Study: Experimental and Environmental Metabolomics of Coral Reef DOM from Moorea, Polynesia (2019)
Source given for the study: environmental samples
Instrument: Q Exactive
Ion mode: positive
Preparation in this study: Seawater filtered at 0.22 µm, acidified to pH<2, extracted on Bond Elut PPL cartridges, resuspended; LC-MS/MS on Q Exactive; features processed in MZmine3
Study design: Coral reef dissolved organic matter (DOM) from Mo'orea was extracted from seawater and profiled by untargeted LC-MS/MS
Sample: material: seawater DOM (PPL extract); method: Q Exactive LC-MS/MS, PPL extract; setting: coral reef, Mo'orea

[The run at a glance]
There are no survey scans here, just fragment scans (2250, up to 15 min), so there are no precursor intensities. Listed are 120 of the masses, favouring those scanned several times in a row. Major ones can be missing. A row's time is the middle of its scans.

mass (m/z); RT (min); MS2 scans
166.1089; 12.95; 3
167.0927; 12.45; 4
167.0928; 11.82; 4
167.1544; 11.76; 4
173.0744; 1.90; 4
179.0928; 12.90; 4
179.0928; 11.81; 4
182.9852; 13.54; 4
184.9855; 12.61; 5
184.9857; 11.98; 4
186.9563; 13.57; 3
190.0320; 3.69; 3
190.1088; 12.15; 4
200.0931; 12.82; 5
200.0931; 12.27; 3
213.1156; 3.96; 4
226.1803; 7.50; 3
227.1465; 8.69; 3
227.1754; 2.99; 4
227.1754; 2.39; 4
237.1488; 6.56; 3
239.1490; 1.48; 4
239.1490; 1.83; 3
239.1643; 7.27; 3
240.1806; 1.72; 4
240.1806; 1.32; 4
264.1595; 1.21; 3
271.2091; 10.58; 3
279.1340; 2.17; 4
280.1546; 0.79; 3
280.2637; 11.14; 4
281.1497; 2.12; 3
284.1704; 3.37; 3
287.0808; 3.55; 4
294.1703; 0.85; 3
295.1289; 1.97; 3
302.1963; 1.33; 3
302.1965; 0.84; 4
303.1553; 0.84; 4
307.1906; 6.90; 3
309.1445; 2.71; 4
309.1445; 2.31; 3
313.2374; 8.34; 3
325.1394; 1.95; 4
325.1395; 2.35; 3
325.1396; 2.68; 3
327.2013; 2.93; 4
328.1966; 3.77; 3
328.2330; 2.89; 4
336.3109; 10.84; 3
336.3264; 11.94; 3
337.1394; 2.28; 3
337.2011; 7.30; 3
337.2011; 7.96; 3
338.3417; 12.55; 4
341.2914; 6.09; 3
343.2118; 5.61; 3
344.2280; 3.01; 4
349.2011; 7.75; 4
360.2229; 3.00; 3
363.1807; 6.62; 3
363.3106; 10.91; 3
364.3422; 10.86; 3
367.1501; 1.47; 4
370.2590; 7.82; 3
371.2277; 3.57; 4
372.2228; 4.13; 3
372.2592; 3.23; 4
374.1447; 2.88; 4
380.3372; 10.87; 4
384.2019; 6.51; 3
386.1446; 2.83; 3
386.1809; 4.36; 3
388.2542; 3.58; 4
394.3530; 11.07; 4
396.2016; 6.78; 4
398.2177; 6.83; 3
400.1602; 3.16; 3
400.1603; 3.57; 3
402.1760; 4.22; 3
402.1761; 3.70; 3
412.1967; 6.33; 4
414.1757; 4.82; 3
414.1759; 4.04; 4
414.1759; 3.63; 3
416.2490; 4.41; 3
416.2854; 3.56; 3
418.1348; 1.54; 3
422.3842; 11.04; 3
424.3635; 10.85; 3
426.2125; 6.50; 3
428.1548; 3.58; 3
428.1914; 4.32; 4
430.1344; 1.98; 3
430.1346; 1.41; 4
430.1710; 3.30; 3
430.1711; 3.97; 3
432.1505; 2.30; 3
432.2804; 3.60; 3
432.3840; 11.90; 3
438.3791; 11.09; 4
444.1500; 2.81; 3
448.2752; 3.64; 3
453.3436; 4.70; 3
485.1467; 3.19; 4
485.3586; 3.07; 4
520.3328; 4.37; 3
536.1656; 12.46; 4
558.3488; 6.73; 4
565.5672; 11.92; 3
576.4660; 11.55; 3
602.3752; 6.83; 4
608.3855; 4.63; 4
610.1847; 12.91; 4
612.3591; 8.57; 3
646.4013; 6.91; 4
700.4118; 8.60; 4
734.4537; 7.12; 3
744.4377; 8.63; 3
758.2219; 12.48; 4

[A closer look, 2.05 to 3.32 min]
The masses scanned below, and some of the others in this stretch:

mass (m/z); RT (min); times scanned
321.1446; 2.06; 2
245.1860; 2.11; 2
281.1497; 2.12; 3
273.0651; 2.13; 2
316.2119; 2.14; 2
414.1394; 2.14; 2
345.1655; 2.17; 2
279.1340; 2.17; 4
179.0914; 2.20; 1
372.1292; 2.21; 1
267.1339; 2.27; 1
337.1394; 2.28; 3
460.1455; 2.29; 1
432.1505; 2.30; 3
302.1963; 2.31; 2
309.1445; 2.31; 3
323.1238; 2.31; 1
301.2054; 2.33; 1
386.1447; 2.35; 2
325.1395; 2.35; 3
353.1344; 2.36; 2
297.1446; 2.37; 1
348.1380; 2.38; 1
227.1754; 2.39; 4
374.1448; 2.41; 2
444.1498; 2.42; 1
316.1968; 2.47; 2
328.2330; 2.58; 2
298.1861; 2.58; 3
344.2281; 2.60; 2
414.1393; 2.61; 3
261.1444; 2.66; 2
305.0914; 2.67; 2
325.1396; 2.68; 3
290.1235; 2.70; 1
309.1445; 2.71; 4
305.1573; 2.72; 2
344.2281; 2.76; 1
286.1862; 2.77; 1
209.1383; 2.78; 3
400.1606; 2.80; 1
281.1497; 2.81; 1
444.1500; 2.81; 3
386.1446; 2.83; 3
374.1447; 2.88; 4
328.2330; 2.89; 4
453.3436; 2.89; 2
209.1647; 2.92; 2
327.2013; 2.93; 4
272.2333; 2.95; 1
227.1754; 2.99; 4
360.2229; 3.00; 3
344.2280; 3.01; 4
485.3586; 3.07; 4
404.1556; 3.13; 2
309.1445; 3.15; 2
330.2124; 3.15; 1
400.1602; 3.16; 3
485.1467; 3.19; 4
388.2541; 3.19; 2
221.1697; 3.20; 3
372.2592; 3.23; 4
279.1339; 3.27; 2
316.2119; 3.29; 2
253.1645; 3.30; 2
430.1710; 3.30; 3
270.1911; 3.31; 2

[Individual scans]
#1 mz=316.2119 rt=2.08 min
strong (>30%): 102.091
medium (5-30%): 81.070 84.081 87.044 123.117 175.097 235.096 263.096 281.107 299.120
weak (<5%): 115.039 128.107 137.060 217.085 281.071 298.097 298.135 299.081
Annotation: Likely formula C16H29NO5 ([M+H]+, ion C16H30NO5+).
Fragment ions: m/z 81.070 C6H9+; m/z 84.081 C5H10N+; m/z 87.044 C4H7O2+; m/z 102.091 C5H12NO+; m/z 115.039 C5H7O3+; m/z 123.117 C9H15+; m/z 175.097 C8H15O4+
Ranked candidates for C16H29NO5 [M+H]+: COC(=O)CCC(=O)OCCN1C(C)(C)CC(O)CC1(C)C 20%; CC1(C)CC(OC(=O)CCCC(=O)O)CC(C)(C)N1CCO (in silico) 10%; not listed 70%

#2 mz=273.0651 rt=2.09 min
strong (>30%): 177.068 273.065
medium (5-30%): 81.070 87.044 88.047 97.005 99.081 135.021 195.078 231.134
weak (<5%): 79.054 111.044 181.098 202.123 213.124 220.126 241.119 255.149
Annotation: Tentative formulas, best first: C8H19O6P2+, score 0.56. The first would be C8H18O6P2 as [M+H]+. Under C8H19O6P2+: assigned product ions: 177.068 C7H14O3P+, 135.021 C4H8O3P+, 99.081 C6H11O+, 97.005 CH6O3P+, 87.044 C4H7O2+, 81.070 C6H9+.

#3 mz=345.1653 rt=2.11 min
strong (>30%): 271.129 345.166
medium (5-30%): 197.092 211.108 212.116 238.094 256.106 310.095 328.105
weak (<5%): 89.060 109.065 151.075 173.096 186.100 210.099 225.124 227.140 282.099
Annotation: Likely formula C15H24N2O7 ([M+H]+, ion C15H25N2O7+). This scan alone may not settle the call.
Fragment ions: m/z 197.092 C9H13N2O3+; m/z 211.108 C10H15N2O3+; m/z 212.116 C10H16N2O3+•; m/z 225.124 C11H17N2O3+; m/z 256.106 C11H16N2O5+•; m/z 271.129 C12H19N2O5+ loss of C3H6O2; m/z 345.166 precursor

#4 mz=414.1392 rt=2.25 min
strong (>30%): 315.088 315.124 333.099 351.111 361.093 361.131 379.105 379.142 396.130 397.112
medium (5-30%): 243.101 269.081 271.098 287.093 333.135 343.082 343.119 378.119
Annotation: Composition C18H24NO10+; not identified further.

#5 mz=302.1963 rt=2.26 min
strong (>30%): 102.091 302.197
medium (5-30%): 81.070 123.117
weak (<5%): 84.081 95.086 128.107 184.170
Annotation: [M+H]+ of C15H27NO5; a weak lead is CC1(C)CC(OC(=O)CCC(=O)O)CC(C)(C)N1CCO or something close to it.
Fragment ions: m/z 81.070 C6H9+; m/z 84.081 C5H10N+; m/z 102.091 C5H12NO+; m/z 123.117 C9H15+; m/z 302.197 precursor
Ranked candidates for C15H27NO5 [M+H]+: CC1(C)CC(OC(=O)CCC(=O)O)CC(C)(C)N1CCO 38%; CC1(C)CC(O)CC(C)(C)N1CCOC(=O)CCC(=O)O 5%; CCON1C(C)(C)CC(OC(=O)CCC(=O)O)CC1(C)C 4%; CC(O)N1C(C)(C)CC(OC(=O)CCC(=O)O)CC1(C)C 3%; not listed 50%

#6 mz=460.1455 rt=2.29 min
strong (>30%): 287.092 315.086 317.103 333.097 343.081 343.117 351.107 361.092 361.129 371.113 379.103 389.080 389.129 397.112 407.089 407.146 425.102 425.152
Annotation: Composition C19H26NO12+; not identified further. This scan alone may not settle the call.
Fragment ions: m/z 287.092 C16H15O5+; m/z 315.086 C17H15O6+; m/z 317.103 C17H17O6+; m/z 333.097 C17H17O7+; m/z 343.081 C18H15O7+; m/z 351.107 C17H19O8+; m/z 361.092 C18H17O8+; m/z 379.103 C18H19O9+; m/z 397.112 C18H21O10+ loss of CH5NO2

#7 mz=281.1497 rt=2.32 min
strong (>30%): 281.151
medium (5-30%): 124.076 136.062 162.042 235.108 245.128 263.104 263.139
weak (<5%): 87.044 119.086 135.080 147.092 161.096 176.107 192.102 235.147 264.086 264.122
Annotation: Composition C14H21N2O4+; not identified further. This scan alone may not settle the call.
Fragment ions: m/z 87.044 C4H7O2+; m/z 119.086 C9H11+; m/z 124.076 C7H10NO+; m/z 135.080 C9H11O+; m/z 147.092 C9H11N2+; m/z 161.096 C11H13O+; m/z 162.042 C8H6N2O2+•; m/z 176.107 C11H14NO+; m/z 192.102 C11H14NO2+ loss of C3H7NO2; m/z 235.108 C12H15N2O3+ loss of C2H6O; m/z 245.128 C14H17N2O2+ loss of 2 H2O; m/z 263.139 C14H19N2O3+ loss of H2O; m/z 264.122 C14H18NO4+ loss of NH3; m/z 281.151 precursor

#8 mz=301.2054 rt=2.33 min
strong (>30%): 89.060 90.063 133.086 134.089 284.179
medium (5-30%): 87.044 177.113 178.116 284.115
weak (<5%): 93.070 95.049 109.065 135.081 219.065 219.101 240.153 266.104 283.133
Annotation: Ion formula probably C12H30NO7+. The selected precursor is its M+1 isotope peak.

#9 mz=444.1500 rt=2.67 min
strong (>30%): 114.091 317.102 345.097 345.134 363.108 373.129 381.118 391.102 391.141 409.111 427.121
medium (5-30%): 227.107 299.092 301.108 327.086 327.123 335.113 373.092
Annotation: Composition C19H26NO11+; not identified further.
Fragment ions: m/z 227.107 C15H15O2+; m/z 299.092 C17H15O5+; m/z 301.108 C17H17O5+; m/z 317.102 C17H17O6+; m/z 327.086 C18H15O6+; m/z 335.113 C17H19O7+; m/z 345.097 C18H17O7+; m/z 363.108 C18H19O8+; m/z 373.092 C19H17O8+; m/z 381.118 C18H21O9+ loss of CH5NO2; m/z 391.102 C19H19O9+ loss of 2 H2O + NH3

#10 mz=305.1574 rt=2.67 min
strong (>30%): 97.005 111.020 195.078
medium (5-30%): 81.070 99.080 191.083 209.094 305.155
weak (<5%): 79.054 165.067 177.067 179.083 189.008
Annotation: Tentatively Hexaethylene glycol, OCCOCCOCCOCCOCCOCCO (C12H26O7, [M+Na]+). This ion alone may not settle the call.
Fragment ions: m/z 81.070 C6H9+; m/z 99.080 C6H11O+; m/z 305.155 precursor

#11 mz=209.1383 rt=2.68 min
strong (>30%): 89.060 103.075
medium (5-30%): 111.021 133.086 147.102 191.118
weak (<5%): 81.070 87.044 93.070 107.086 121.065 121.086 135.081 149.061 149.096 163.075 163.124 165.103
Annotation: Likely COCCOCCOCCOCCO (C9H20O5, [M+H]+).
Fragment ions: m/z 89.060 C4H9O2+; m/z 103.075 C5H11O2+; m/z 133.086 C6H13O3+ loss of C3H8O2; m/z 147.102 C7H15O3+ loss of C2H6O2
Ranked candidates for C9H20O5 [M+H]+: COCCOCCOCCOCCO 81%; not listed 19%

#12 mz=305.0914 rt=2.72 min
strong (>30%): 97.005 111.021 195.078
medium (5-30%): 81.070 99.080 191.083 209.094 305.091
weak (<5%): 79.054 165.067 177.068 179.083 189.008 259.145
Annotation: Ion formula probably C9H23O7P2+. Likely class: Organic phosphonic acids and derivatives.
Fragment ions: m/z 81.070 C6H9+; m/z 97.005 CH6O3P+; m/z 99.080 C6H11O+; m/z 111.021 C2H8O3P+; m/z 177.068 C7H14O3P+; m/z 191.083 C8H16O3P+; m/z 195.078 C7H16O4P+; m/z 209.094 C8H18O4P+ loss of CH5O3P; m/z 305.091 precursor

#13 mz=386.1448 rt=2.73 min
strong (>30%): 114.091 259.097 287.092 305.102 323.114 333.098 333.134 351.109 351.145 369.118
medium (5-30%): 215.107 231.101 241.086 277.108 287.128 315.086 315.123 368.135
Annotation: Composition C17H24NO9+; not identified further.
Fragment ions: m/z 215.107 C14H15O2+; m/z 231.101 C14H15O3+; m/z 241.086 C15H13O3+; m/z 259.097 C15H15O4+; m/z 277.108 C15H17O5+; m/z 287.092 C16H15O5+; m/z 305.102 C16H17O6+; m/z 315.086 C17H15O6+; m/z 333.098 C17H17O7+ loss of 2 H2O + NH3; m/z 368.135 C17H22NO8+ loss of H2O; m/z 369.118 C17H21O9+ loss of NH3

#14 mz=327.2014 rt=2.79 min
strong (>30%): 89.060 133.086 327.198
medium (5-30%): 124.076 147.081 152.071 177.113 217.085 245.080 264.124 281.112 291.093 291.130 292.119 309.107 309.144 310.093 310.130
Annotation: Tentatively heptaethylene glycol, OCCOCCOCCOCCOCCOCCOCCO (C14H30O8, [M+H]+). This scan alone may not settle the call.
Fragment ions: m/z 89.060 C4H9O2+; m/z 133.086 C6H13O3+; m/z 147.081 C10H11O+; m/z 177.113 C8H17O4+; m/z 327.198 precursor
Ranked candidates for C14H30O8 [M+H]+: heptaethylene glycol, OCCOCCOCCOCCOCCOCCOCCO 58%; not listed 42%

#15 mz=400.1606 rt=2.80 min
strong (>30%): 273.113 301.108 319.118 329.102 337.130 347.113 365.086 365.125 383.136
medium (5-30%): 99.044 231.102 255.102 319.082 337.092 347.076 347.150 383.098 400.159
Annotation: Likely formula C18H22O9 ([M+NH4]+, ion C18H26NO9+).
Fragment ions: m/z 99.044 C5H7O2+; m/z 231.102 C14H15O3+; m/z 255.102 C16H15O3+; m/z 273.113 C16H17O4+; m/z 301.108 C17H17O5+; m/z 319.082 C16H15O7+; m/z 319.118 C17H19O6+; m/z 329.102 C18H17O6+; m/z 337.092 C16H17O8+; m/z 347.113 C18H19O7+ loss of 2 H2O + NH3; m/z 400.159 precursor

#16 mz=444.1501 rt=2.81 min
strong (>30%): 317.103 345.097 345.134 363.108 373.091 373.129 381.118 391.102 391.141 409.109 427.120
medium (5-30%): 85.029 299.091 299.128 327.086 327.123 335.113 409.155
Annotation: Likely formula C19H22O11 ([M+NH4]+, ion C19H26NO11+).
Fragment ions: m/z 85.029 C4H5O2+; m/z 299.091 C17H15O5+; m/z 299.128 C18H19O4+; m/z 317.103 C17H17O6+; m/z 327.086 C18H15O6+; m/z 335.113 C17H19O7+; m/z 345.097 C18H17O7+; m/z 363.108 C18H19O8+; m/z 373.091 C19H17O8+; m/z 381.118 C18H21O9+ loss of CH5NO2; m/z 391.102 C19H19O9+ loss of 2 H2O + NH3

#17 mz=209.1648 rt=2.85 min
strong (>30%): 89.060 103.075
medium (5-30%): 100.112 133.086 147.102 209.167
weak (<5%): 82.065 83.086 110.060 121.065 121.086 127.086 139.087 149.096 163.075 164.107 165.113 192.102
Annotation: Composition C12H21N2O+; not identified further. This scan alone may not settle the call. Much of the strong signal is not assigned to this ion.

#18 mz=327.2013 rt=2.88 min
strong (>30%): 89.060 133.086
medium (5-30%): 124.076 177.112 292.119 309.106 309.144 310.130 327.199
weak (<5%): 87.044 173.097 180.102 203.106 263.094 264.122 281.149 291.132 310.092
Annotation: [M+H]+ of C14H30O8; a weak lead is heptaethylene glycol, OCCOCCOCCOCCOCCOCCOCCO or something close to it.
Fragment ions: m/z 87.044 C4H7O2+; m/z 89.060 C4H9O2+; m/z 133.086 C6H13O3+; m/z 177.112 C8H17O4+; m/z 327.199 precursor
Ranked candidates for C14H30O8 [M+H]+: heptaethylene glycol, OCCOCCOCCOCCOCCOCCOCCO 14%; not listed 86%

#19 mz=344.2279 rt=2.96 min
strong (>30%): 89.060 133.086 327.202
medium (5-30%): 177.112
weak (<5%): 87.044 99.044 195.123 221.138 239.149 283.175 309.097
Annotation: Elutes with scan 14, and together they fit one molecule, C14H30O8, as [M+H]+ there and [M+NH4]+ here. Best structure, with high confidence: heptaethylene glycol, OCCOCCOCCOCCOCCOCCOCCO (C14H30O8, [M+NH4]+). Likely class: Organooxygen compounds.
Fragment ions: m/z 89.060 C4H9O2+; m/z 133.086 C6H13O3+; m/z 177.112 C8H17O4+; m/z 327.202 C14H31O8+ loss of NH3
Ranked candidates for C14H30O8 [M+NH4]+: heptaethylene glycol, OCCOCCOCCOCCOCCOCCOCCO 96%; not listed 4%

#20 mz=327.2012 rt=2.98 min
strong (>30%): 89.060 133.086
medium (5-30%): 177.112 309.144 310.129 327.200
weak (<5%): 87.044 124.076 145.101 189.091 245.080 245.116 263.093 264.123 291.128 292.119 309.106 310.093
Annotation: Elutes with scan 19, and the two masses fit one molecule, C14H30O8, as [M+NH4]+ there and [M+H]+ here. [M+H]+ of C14H30O8; a weak lead is heptaethylene glycol, OCCOCCOCCOCCOCCOCCOCCO or something close to it.
Fragment ions: m/z 89.060 C4H9O2+; m/z 133.086 C6H13O3+; m/z 177.112 C8H17O4+; m/z 327.200 precursor
Ranked candidates for C14H30O8 [M+H]+: heptaethylene glycol, OCCOCCOCCOCCOCCOCCOCCO 14%; not listed 86%

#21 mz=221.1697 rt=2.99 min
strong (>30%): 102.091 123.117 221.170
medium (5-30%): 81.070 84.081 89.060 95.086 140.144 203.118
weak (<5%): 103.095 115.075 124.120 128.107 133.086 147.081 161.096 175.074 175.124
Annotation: Low-mass fragments fit 102.091 C5H12NO+.

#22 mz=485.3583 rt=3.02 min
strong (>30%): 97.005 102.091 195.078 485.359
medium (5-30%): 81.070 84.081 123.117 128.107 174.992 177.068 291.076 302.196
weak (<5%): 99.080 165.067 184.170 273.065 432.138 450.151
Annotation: Ion formula probably C26H49N2O6+.

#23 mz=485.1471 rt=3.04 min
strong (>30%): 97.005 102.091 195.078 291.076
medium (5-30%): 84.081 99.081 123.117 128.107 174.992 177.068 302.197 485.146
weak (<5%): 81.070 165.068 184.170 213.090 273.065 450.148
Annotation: Low-mass fragments fit 128.107 C7H14NO+, 123.117 C9H15+, 102.091 C5H12NO+, 99.081 C6H11O+, 84.081 C5H10N+.

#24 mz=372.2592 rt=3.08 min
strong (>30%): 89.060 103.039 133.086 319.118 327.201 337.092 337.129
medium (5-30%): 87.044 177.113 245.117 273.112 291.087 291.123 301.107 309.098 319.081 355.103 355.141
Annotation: Likely formula C16H34O8 ([M+NH4]+, ion C16H38NO8+). Much of the strong signal is not assigned to this ion.

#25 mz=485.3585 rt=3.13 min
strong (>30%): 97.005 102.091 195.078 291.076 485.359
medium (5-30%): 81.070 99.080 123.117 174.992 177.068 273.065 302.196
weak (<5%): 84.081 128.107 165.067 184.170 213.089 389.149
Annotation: Ion formula probably C26H49N2O6+.

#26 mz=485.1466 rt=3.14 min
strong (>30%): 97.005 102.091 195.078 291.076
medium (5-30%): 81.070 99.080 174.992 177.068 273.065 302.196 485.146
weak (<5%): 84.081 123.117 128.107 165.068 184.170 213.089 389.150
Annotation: Low-mass fragments fit 102.091 C5H12NO+, 99.080 C6H11O+, 81.070 C6H9+.

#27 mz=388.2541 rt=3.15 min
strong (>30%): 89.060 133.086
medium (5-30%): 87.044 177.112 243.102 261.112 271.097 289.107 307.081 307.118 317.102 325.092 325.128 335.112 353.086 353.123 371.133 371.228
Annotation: Likely Octaethylene glycol, OCCOCCOCCOCCOCCOCCOCCOCCO (C16H34O9, [M+NH4]+).
Fragment ions: m/z 87.044 C4H7O2+; m/z 89.060 C4H9O2+; m/z 133.086 C6H13O3+; m/z 177.112 C8H17O4+; m/z 371.228 C16H35O9+ loss of NH3
Ranked candidates for C16H34O9 [M+NH4]+: Octaethylene glycol, OCCOCCOCCOCCOCCOCCOCCOCCO 83%; not listed 17%

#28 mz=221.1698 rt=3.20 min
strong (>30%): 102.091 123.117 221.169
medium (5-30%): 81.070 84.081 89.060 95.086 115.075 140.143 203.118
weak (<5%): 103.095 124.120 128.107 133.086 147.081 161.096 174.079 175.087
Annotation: Low-mass fragments fit 102.091 C5H12NO+.

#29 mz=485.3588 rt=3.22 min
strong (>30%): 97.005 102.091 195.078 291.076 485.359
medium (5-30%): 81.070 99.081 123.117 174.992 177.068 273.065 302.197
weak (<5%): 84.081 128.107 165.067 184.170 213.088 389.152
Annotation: Ion formula probably C26H49N2O6+.

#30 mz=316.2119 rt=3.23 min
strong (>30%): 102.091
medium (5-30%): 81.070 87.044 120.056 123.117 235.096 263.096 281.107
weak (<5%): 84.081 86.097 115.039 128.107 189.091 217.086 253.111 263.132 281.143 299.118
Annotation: Likely formula C16H29NO5 ([M+H]+, ion C16H30NO5+).
Fragment ions: m/z 81.070 C6H9+; m/z 84.081 C5H10N+; m/z 87.044 C4H7O2+; m/z 102.091 C5H12NO+; m/z 115.039 C5H7O3+; m/z 123.117 C9H15+

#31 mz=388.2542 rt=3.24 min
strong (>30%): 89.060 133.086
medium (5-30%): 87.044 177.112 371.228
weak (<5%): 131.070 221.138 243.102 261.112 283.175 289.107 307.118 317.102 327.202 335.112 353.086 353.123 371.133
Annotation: Likely Octaethylene glycol, OCCOCCOCCOCCOCCOCCOCCOCCO (C16H34O9, [M+NH4]+). Likely class: Organooxygen compounds.
Fragment ions: m/z 87.044 C4H7O2+; m/z 89.060 C4H9O2+; m/z 133.086 C6H13O3+; m/z 177.112 C8H17O4+; m/z 371.228 C16H35O9+ loss of NH3
Ranked candidates for C16H34O9 [M+NH4]+: Octaethylene glycol, OCCOCCOCCOCCOCCOCCOCCOCCO 89%; not listed 11%

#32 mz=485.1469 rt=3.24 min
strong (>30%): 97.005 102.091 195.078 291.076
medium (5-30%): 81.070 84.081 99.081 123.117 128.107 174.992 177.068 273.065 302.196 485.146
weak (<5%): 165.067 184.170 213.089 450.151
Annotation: Low-mass fragments fit 128.107 C7H14NO+, 123.117 C9H15+, 102.091 C5H12NO+, 99.081 C6H11O+, 84.081 C5H10N+, 81.070 C6H9+.

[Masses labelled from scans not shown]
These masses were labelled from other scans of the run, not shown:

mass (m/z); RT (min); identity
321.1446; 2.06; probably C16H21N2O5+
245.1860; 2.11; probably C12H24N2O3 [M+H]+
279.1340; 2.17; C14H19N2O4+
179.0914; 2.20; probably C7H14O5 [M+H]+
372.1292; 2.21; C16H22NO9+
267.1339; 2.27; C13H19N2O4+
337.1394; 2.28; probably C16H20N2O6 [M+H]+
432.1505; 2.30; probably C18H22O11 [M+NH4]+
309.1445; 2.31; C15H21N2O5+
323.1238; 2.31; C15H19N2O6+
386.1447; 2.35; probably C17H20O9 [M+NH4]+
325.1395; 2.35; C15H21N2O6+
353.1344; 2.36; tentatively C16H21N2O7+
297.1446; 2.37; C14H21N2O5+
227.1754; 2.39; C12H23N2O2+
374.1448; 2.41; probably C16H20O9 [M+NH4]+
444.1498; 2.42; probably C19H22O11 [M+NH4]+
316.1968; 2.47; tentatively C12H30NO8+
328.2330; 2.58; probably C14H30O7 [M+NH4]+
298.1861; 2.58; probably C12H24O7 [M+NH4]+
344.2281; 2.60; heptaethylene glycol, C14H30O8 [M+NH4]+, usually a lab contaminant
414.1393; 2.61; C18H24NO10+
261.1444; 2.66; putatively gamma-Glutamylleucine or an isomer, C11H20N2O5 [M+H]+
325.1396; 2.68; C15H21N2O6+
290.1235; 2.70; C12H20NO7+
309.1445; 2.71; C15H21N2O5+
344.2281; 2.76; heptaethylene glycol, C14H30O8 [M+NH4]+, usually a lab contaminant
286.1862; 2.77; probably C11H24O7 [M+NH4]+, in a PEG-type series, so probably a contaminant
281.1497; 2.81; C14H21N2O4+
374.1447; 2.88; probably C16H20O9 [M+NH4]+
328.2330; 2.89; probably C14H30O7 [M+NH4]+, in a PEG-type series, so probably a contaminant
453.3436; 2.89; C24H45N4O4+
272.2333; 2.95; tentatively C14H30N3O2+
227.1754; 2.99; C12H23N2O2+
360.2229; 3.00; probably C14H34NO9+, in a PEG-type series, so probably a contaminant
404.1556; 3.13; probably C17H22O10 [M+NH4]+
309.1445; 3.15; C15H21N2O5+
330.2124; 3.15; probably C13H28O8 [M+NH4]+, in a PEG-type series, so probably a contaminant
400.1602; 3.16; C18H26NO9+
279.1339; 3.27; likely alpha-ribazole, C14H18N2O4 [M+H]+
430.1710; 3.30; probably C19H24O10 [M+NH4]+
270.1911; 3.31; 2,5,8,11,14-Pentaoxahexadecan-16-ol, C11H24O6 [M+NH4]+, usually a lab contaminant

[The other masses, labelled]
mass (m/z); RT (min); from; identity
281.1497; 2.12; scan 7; probably C14H21N2O4+
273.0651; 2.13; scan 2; unassigned
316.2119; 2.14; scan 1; probably C16H29NO5 [M+H]+
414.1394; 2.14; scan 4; probably C18H24NO10+
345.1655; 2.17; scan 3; probably C15H24N2O7 [M+H]+
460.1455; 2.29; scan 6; probably C19H26NO12+
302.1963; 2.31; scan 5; tentatively CC1(C)CC(OC(=O)CCC(=O)O)CC(C)(C)N1CCO or an isomer, C15H27NO5 [M+H]+, usually a lab contaminant
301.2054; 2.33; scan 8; perhaps an isotope peak of C12H30NO7+
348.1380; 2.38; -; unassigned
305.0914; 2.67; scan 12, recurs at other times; tentatively C9H23O7P2+ (perhaps background, or a peak's tail)
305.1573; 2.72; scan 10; tentatively Hexaethylene glycol, C12H26O7 [M+Na]+, usually a lab contaminant
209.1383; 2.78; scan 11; likely COCCOCCOCCOCCO, C9H20O5 [M+H]+, usually a lab contaminant
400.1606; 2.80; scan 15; probably C18H22O9 [M+NH4]+
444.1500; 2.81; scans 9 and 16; probably C19H22O11 [M+NH4]+
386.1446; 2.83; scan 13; C17H24NO9+
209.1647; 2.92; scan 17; probably C12H21N2O+ (the spectrum may be mixed)
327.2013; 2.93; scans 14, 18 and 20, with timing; probably [M+H]+ of the molecule that gives 344.2280 (heptaethylene glycol), usually a lab contaminant
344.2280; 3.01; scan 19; heptaethylene glycol, C14H30O8 [M+NH4]+, usually a lab contaminant
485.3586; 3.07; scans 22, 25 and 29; tentatively C26H49N2O6+
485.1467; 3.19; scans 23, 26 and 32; unassigned
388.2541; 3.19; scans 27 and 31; likely Octaethylene glycol, C16H34O9 [M+NH4]+, usually a lab contaminant
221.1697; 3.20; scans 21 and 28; unassigned
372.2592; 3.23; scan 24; probably C16H34O8 [M+NH4]+ (the spectrum may be mixed), in a PEG-type series, so probably a contaminant
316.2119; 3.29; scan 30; probably C16H29NO5 [M+H]+
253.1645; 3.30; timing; probably [M+H]+ of the molecule that gives 270.1911 (2,5,8,11,14-Pentaoxahexadecan-16-ol), usually a lab contaminant

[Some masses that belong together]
- At 3.01 min, 2 masses probably come from one molecule, heptaethylene glycol (C14H30O8), usually a lab contaminant: 344.2280 [M+NH4]+ and 327.2013 [M+H]+.
- At 3.31 min, 2 masses probably come from one molecule, 2,5,8,11,14-Pentaoxahexadecan-16-ol (C11H24O6), usually a lab contaminant: 270.1911 [M+NH4]+ and 253.1645 [M+H]+.